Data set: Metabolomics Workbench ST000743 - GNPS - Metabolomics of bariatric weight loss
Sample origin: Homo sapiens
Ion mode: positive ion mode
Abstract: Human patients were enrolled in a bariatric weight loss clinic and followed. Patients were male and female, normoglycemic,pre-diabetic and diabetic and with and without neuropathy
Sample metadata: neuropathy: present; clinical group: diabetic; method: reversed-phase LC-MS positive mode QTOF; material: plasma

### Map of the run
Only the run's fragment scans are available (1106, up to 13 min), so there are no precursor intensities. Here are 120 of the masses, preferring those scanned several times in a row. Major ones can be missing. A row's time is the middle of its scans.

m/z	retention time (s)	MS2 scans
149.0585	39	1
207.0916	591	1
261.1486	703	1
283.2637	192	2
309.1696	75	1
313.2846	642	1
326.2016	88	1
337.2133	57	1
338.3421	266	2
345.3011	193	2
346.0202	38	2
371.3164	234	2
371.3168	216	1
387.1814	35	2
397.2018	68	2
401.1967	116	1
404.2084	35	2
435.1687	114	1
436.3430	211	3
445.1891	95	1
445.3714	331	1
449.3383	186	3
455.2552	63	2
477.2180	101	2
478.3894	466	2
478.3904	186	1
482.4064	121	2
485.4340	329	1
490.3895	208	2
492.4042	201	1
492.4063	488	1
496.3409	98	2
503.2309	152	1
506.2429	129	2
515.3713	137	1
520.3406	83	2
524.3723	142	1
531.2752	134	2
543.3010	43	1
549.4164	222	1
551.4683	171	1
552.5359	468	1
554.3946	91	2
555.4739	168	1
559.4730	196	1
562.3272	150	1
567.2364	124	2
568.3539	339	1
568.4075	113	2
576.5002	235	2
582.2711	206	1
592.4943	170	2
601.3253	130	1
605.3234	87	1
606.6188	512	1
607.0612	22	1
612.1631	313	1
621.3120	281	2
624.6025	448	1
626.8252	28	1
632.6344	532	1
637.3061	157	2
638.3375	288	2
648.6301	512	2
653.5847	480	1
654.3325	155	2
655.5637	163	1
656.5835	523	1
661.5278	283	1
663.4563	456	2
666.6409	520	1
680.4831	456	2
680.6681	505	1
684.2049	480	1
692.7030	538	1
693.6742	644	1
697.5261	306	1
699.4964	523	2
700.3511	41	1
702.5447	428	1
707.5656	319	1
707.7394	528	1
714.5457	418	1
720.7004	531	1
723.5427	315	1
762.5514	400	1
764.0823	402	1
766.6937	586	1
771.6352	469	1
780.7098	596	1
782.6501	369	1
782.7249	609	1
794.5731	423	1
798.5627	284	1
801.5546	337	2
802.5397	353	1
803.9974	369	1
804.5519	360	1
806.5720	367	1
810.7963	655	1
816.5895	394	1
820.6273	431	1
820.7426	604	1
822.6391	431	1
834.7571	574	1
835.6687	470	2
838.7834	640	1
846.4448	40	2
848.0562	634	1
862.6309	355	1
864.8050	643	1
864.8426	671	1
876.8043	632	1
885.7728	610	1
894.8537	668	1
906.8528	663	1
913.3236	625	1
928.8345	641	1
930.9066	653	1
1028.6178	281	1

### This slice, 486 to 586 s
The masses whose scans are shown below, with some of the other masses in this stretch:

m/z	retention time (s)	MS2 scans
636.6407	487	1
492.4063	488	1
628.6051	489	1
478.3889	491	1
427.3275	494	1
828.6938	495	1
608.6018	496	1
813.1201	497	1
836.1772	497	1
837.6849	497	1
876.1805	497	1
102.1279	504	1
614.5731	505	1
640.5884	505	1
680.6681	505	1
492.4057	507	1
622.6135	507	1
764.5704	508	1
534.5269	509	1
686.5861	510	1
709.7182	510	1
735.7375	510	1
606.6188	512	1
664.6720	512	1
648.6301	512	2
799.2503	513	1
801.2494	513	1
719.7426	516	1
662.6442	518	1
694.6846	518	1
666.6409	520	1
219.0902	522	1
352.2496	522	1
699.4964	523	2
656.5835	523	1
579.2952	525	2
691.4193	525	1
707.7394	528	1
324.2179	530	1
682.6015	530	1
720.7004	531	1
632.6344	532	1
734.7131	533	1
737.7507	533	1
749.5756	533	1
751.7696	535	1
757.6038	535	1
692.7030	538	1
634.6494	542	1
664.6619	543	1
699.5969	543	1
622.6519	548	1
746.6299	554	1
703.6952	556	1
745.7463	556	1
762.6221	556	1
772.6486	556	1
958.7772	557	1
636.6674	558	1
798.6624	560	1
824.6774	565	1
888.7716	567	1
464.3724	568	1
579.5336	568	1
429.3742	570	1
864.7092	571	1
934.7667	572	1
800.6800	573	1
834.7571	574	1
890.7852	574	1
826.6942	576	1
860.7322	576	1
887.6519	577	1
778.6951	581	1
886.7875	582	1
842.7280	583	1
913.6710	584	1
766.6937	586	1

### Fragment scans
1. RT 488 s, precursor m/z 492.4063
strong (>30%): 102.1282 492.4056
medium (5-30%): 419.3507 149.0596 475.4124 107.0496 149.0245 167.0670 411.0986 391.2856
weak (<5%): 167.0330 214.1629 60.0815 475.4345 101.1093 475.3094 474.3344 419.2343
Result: Ion formula probably C30H54NO4+. (p = 0.73).
Annotated peaks:
  102.1282 = C6H16N+
  107.0496 = C7H7O+
  149.0596 = C9H9O2+
  391.2856 = C24H39O4+ (C6H15N lost)
  419.3507 = C27H47O3+ (C3H7NO lost)
  492.4056 = precursor

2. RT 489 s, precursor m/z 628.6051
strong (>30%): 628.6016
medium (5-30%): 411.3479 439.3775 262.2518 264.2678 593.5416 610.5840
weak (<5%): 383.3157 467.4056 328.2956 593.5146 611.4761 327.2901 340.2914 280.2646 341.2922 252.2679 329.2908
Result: Ion formula C42H78NO2+; adduct and structure open. This scan alone may not settle the call.

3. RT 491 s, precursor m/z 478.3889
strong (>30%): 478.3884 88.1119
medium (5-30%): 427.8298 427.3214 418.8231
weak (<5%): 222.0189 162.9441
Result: Low-mass fragments fit 88.1119 C5H14N+. Ranked ion formulas (unconfirmed): C29H52NO4+ 0.25. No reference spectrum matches.

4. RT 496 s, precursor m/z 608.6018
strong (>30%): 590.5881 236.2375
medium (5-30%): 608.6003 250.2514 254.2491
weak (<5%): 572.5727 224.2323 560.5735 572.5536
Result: Tentatively the lipid Cer 39:1;O2 (C39H77NO3, [M+H]+). (p = 0.62).
Annotated peaks:
  236.2375 = C16H30N+
  250.2514 = C17H32N+
  254.2491 = C16H32NO+
  572.5727 = C39H74NO+ (2 H2O lost)
  590.5881 = C39H76NO2+ (H2O lost)
  608.6003 = precursor

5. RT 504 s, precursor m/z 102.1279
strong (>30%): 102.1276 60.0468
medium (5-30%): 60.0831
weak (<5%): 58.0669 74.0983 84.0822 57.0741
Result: Ion formula probably C6H16N+.

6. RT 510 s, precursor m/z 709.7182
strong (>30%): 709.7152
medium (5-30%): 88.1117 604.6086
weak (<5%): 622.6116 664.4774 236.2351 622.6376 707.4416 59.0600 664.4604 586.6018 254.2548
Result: Low-mass fragments fit 88.1117 C5H14N+, 59.0600 C2H7N2+. Formula: undetermined. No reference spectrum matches.

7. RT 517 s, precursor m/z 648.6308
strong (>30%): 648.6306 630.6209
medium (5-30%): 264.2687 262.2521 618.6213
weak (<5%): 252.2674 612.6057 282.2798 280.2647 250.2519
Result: Cer 42:2;O2, C42H81NO3, [M+H]+; ceramide by its class-specific fragments.
Annotated peaks:
  252.2674 = C17H34N+
  262.2521 = C18H32N+
  264.2687 = C18H34N+
  282.2798 = C18H36NO+
  612.6057 = C42H78NO+ (2 H2O lost)
  618.6213 = C41H80NO2+ (CH2O lost)
  630.6209 = C42H80NO2+ (H2O lost)
  648.6306 = precursor

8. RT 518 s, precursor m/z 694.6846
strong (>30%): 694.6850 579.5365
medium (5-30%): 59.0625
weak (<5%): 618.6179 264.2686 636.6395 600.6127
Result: Reads as inorganic or metal-containing ion. (p = 0.80)

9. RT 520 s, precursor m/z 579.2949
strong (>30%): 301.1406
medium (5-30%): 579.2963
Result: Ion formula probably C32H44NaO8+. This scan alone may not settle the call. (p = 0.80).
Annotated peaks:
  301.1406 = C16H22NaO4+
  579.2963 = precursor

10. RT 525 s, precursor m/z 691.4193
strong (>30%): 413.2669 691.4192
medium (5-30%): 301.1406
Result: Ion formula probably C40H60NaO8+. (p = 0.79).
Annotated peaks:
  301.1406 = C16H22NaO4+
  691.4192 = precursor

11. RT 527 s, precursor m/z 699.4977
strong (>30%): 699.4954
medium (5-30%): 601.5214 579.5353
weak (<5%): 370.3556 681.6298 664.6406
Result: Ion formula probably C37H73NaO8P+. This scan alone may not settle the call.

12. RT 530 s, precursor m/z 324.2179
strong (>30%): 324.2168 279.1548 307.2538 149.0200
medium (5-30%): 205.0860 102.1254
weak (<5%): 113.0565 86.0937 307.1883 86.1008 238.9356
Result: Ion formula probably C18H30NO4+. This spectrum alone may not be enough to confirm it.

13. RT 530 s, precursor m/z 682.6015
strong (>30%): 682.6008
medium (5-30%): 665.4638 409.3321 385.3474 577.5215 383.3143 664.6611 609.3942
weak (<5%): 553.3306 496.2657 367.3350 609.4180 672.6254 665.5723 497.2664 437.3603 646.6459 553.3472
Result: Ion formula C41H80NO6+; adduct and structure open. This scan alone may not settle the call.

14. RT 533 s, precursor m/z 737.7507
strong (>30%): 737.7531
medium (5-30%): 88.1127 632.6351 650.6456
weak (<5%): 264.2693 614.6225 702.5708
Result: Low-mass fragments fit 88.1127 C5H14N+. Ranked ion formulas (unconfirmed): C47H97N2O3+ 0.32. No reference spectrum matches.

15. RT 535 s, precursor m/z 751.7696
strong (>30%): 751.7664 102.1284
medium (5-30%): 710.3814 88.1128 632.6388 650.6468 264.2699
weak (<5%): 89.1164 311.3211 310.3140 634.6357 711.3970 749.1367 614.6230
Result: Low-mass fragments fit 102.1284 C6H16N+, 88.1128 C5H14N+. Formula: undetermined. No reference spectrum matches.

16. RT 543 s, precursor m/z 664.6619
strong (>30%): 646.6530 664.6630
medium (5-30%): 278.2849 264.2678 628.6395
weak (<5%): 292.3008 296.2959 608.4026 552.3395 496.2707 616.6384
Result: Ion formula C43H86NO3+; adduct and structure open.

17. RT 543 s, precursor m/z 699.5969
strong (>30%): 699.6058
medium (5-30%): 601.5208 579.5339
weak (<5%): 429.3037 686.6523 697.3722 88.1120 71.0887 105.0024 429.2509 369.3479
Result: Reads as inorganic or metal-containing ion. (p = 0.80)

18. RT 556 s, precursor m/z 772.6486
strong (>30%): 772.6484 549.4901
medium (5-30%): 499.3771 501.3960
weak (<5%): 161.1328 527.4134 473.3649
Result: Ion formula probably C48H86NO6+. (p = 0.81).
Annotated peaks:
  161.1328 = C12H17+
  499.3771 = C32H51O4+
  501.3960 = C32H53O4+
  772.6484 = precursor

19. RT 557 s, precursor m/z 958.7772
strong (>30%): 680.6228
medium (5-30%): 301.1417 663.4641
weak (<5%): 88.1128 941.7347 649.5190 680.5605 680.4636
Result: Ion formula probably C56H105NNaO9+. Another ion of the same compound would help confirm this.

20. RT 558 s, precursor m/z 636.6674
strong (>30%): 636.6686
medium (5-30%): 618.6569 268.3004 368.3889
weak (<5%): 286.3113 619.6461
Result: [M+H]+ of C42H85NO2; a weak lead is N-[(2S,3R)-3-hydroxyoctadecan-2-yl]tetracosanamide, CCCCCCCCCCCCCCCCCCCCCCCC(=O)NC(C)C(O)CCCCCCCCCCCCCCC or something close to it. (p = 0.53).
Annotated peaks:
  268.3004 = C18H38N+
  286.3113 = C18H40NO+
  368.3889 = C24H50NO+
  618.6569 = C42H84NO+ (H2O lost)
  636.6686 = precursor

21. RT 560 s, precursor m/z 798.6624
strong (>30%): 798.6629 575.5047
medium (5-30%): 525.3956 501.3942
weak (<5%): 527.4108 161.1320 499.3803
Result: Ion formula probably C50H88NO6+.
Annotated peaks:
  161.1320 = C12H17+
  501.3942 = C32H53O4+
  525.3956 = C34H53O4+
  527.4108 = C34H55O4+
  575.5047 = C37H67O4+
  798.6629 = precursor

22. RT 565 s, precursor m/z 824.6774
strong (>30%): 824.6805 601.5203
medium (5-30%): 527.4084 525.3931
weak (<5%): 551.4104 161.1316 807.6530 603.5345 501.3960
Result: Ion formula probably C52H90NO6+.
Annotated peaks:
  161.1316 = C12H17+
  501.3960 = C32H53O4+
  525.3931 = C34H53O4+
  527.4084 = C34H55O4+
  551.4104 = C36H55O4+
  601.5203 = C39H69O4+
  603.5345 = C39H71O4+
  807.6530 = C52H87O6+ (NH3 lost)
  824.6805 = precursor

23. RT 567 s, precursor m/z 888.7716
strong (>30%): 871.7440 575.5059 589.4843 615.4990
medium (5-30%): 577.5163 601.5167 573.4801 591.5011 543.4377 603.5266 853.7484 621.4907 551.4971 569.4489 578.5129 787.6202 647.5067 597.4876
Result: Ion formula C55H102NO7+; adduct and structure open. (p = 1.00). Likely class: Glycerolipids.
Annotated peaks:
  543.4377 = C35H59O4+
  575.5059 = C37H67O4+
  577.5163 = C37H69O4+
  578.5129 = C36H68NO4+
  589.4843 = C37H65O5+
  591.5011 = C37H67O5+
  601.5167 = C39H69O4+
  615.4990 = C39H67O5+
  853.7484 = C55H99NO5+•

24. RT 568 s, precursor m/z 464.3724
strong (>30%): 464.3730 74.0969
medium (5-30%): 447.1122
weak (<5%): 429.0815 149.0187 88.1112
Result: Ion formula probably C28H50NO4+. This scan alone may not settle the call. (p = 0.64).
Annotated peaks:
  74.0969 = C4H12N+
  88.1112 = C5H14N+
  464.3730 = precursor

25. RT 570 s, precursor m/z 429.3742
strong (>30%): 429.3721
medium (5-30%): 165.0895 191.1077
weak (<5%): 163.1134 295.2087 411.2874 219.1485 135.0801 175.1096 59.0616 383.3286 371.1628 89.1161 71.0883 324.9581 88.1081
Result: Ion formula probably C29H49O2+.

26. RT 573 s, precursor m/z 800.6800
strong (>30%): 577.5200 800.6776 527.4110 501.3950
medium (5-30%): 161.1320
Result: Ion formula probably C50H90NO6+.
Annotated peaks:
  161.1320 = C12H17+
  501.3950 = C32H53O4+
  527.4110 = C34H55O4+
  577.5200 = C37H69O4+
  800.6776 = precursor

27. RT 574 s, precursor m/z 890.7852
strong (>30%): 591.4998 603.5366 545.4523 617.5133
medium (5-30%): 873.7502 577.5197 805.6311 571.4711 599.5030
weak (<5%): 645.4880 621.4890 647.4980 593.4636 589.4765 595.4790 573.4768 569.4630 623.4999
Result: Ion formula probably C55H104NO7+.
Annotated peaks:
  545.4523 = C35H61O4+
  577.5197 = C37H69O4+
  591.4998 = C37H67O5+
  603.5366 = C39H71O4+
  617.5133 = C39H69O5+
  873.7502 = C55H101O7+ (NH3 lost)

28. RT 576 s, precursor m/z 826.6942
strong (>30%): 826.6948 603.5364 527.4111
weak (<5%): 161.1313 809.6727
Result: Ion formula probably C52H92NO6+. (p = 0.69).
Annotated peaks:
  161.1313 = C12H17+
  527.4111 = C34H55O4+
  826.6948 = precursor

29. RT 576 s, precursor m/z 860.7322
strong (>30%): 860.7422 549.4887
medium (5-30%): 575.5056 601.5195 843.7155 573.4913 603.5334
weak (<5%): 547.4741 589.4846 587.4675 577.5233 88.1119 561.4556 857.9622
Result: Ion formula probably C53H98NO7+.
Annotated peaks:
  547.4741 = C35H63O4+
  549.4887 = C35H65O4+
  575.5056 = C37H67O4+
  587.4675 = C37H63O5+
  589.4846 = C37H65O5+
  601.5195 = C39H69O4+
  603.5334 = C39H71O4+
  860.7422 = precursor

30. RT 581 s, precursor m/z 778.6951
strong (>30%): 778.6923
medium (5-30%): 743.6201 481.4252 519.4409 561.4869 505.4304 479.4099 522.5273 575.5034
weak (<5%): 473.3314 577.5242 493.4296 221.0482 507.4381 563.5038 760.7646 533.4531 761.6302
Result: Ion formula C48H92NO6+; adduct and structure open. (p = 1.00). Likely class: Glycerolipids.
Annotated peaks:
  479.4099 = C30H55O4+
  481.4252 = C30H57O4+
  507.4381 = C32H59O4+
  519.4409 = C33H59O4+
  533.4531 = C34H61O4+
  561.4869 = C36H65O4+
  563.5038 = C36H67O4+
  575.5034 = C37H67O4+
  778.6923 = precursor

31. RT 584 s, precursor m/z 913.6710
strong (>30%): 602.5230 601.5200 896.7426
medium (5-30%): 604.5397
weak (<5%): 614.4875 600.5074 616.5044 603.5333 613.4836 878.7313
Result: Ion formula probably C57H94KO6+.
Annotated peaks:
  601.5200 = C39H69O4+
  602.5230 = C39H70O4+•

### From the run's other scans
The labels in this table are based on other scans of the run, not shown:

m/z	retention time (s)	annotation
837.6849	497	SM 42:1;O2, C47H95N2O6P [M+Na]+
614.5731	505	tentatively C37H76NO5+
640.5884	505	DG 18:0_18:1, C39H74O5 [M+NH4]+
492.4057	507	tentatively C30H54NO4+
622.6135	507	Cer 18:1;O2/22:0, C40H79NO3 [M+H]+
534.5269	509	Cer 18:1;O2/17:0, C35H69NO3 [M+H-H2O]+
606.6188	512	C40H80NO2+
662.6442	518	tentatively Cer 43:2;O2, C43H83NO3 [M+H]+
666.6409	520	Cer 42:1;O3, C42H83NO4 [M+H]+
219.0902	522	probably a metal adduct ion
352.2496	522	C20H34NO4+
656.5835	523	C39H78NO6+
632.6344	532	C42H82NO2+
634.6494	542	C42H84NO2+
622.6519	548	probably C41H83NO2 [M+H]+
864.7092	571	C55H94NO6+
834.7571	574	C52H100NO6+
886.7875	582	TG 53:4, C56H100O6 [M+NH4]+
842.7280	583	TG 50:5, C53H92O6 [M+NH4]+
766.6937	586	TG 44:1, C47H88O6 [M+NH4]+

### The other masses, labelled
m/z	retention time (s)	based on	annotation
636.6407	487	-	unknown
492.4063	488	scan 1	tentatively C30H54NO4+
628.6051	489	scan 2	probably C42H78NO2+
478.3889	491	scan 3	unknown
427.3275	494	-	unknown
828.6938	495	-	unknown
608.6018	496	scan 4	tentatively Cer 39:1;O2, C39H77NO3 [M+H]+
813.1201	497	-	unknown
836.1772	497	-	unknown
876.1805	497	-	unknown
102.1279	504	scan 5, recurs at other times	tentatively C6H16N+ (perhaps background, or a peak's tail)
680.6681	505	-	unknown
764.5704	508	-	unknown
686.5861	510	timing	probably [M+K]+ of the molecule that gives 648.6301 (Cer 42:2;O2)
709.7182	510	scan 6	unknown
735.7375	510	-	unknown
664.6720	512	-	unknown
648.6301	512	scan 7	Cer 42:2;O2, C42H81NO3 [M+H]+
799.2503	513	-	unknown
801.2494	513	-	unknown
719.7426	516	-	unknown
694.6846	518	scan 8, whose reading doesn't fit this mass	unknown
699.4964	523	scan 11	tentatively C37H73NaO8P+
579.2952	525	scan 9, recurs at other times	tentatively C32H44NaO8+ (perhaps background, or a peak's tail)
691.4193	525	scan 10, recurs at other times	tentatively C40H60NaO8+ (perhaps background, or a peak's tail)
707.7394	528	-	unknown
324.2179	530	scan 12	tentatively C18H30NO4+
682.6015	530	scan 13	probably C41H80NO6+
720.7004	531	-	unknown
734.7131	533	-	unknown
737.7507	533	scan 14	unknown
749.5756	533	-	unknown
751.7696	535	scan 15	unknown
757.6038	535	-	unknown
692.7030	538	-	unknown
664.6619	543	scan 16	probably C43H86NO3+
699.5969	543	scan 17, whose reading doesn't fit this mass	unknown
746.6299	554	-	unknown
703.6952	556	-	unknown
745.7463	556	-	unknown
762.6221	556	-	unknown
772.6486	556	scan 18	tentatively C48H86NO6+
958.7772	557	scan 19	tentatively C56H105NNaO9+
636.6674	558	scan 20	tentatively N-[(2S,3R)-3-hydroxyoctadecan-2-yl]tetracosanamide or an isomer, C42H85NO2 [M+H]+
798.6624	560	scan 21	tentatively C50H88NO6+
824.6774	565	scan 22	tentatively C52H90NO6+
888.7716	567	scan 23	C55H102NO7+
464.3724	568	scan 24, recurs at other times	tentatively C28H50NO4+ (perhaps background, or a peak's tail)
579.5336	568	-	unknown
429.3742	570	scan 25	tentatively C29H49O2+
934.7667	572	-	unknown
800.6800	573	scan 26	tentatively C50H90NO6+
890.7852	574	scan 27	tentatively C55H104NO7+
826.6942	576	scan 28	tentatively C52H92NO6+
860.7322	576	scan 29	tentatively C53H98NO7+
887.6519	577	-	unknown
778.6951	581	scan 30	C48H92NO6+
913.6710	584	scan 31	tentatively C57H94KO6+

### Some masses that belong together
- At 512 s, 2 masses probably come from one molecule, Cer 42:2;O2 (C42H81NO3): 648.6301 [M+H]+ and 686.5861 [M+K]+.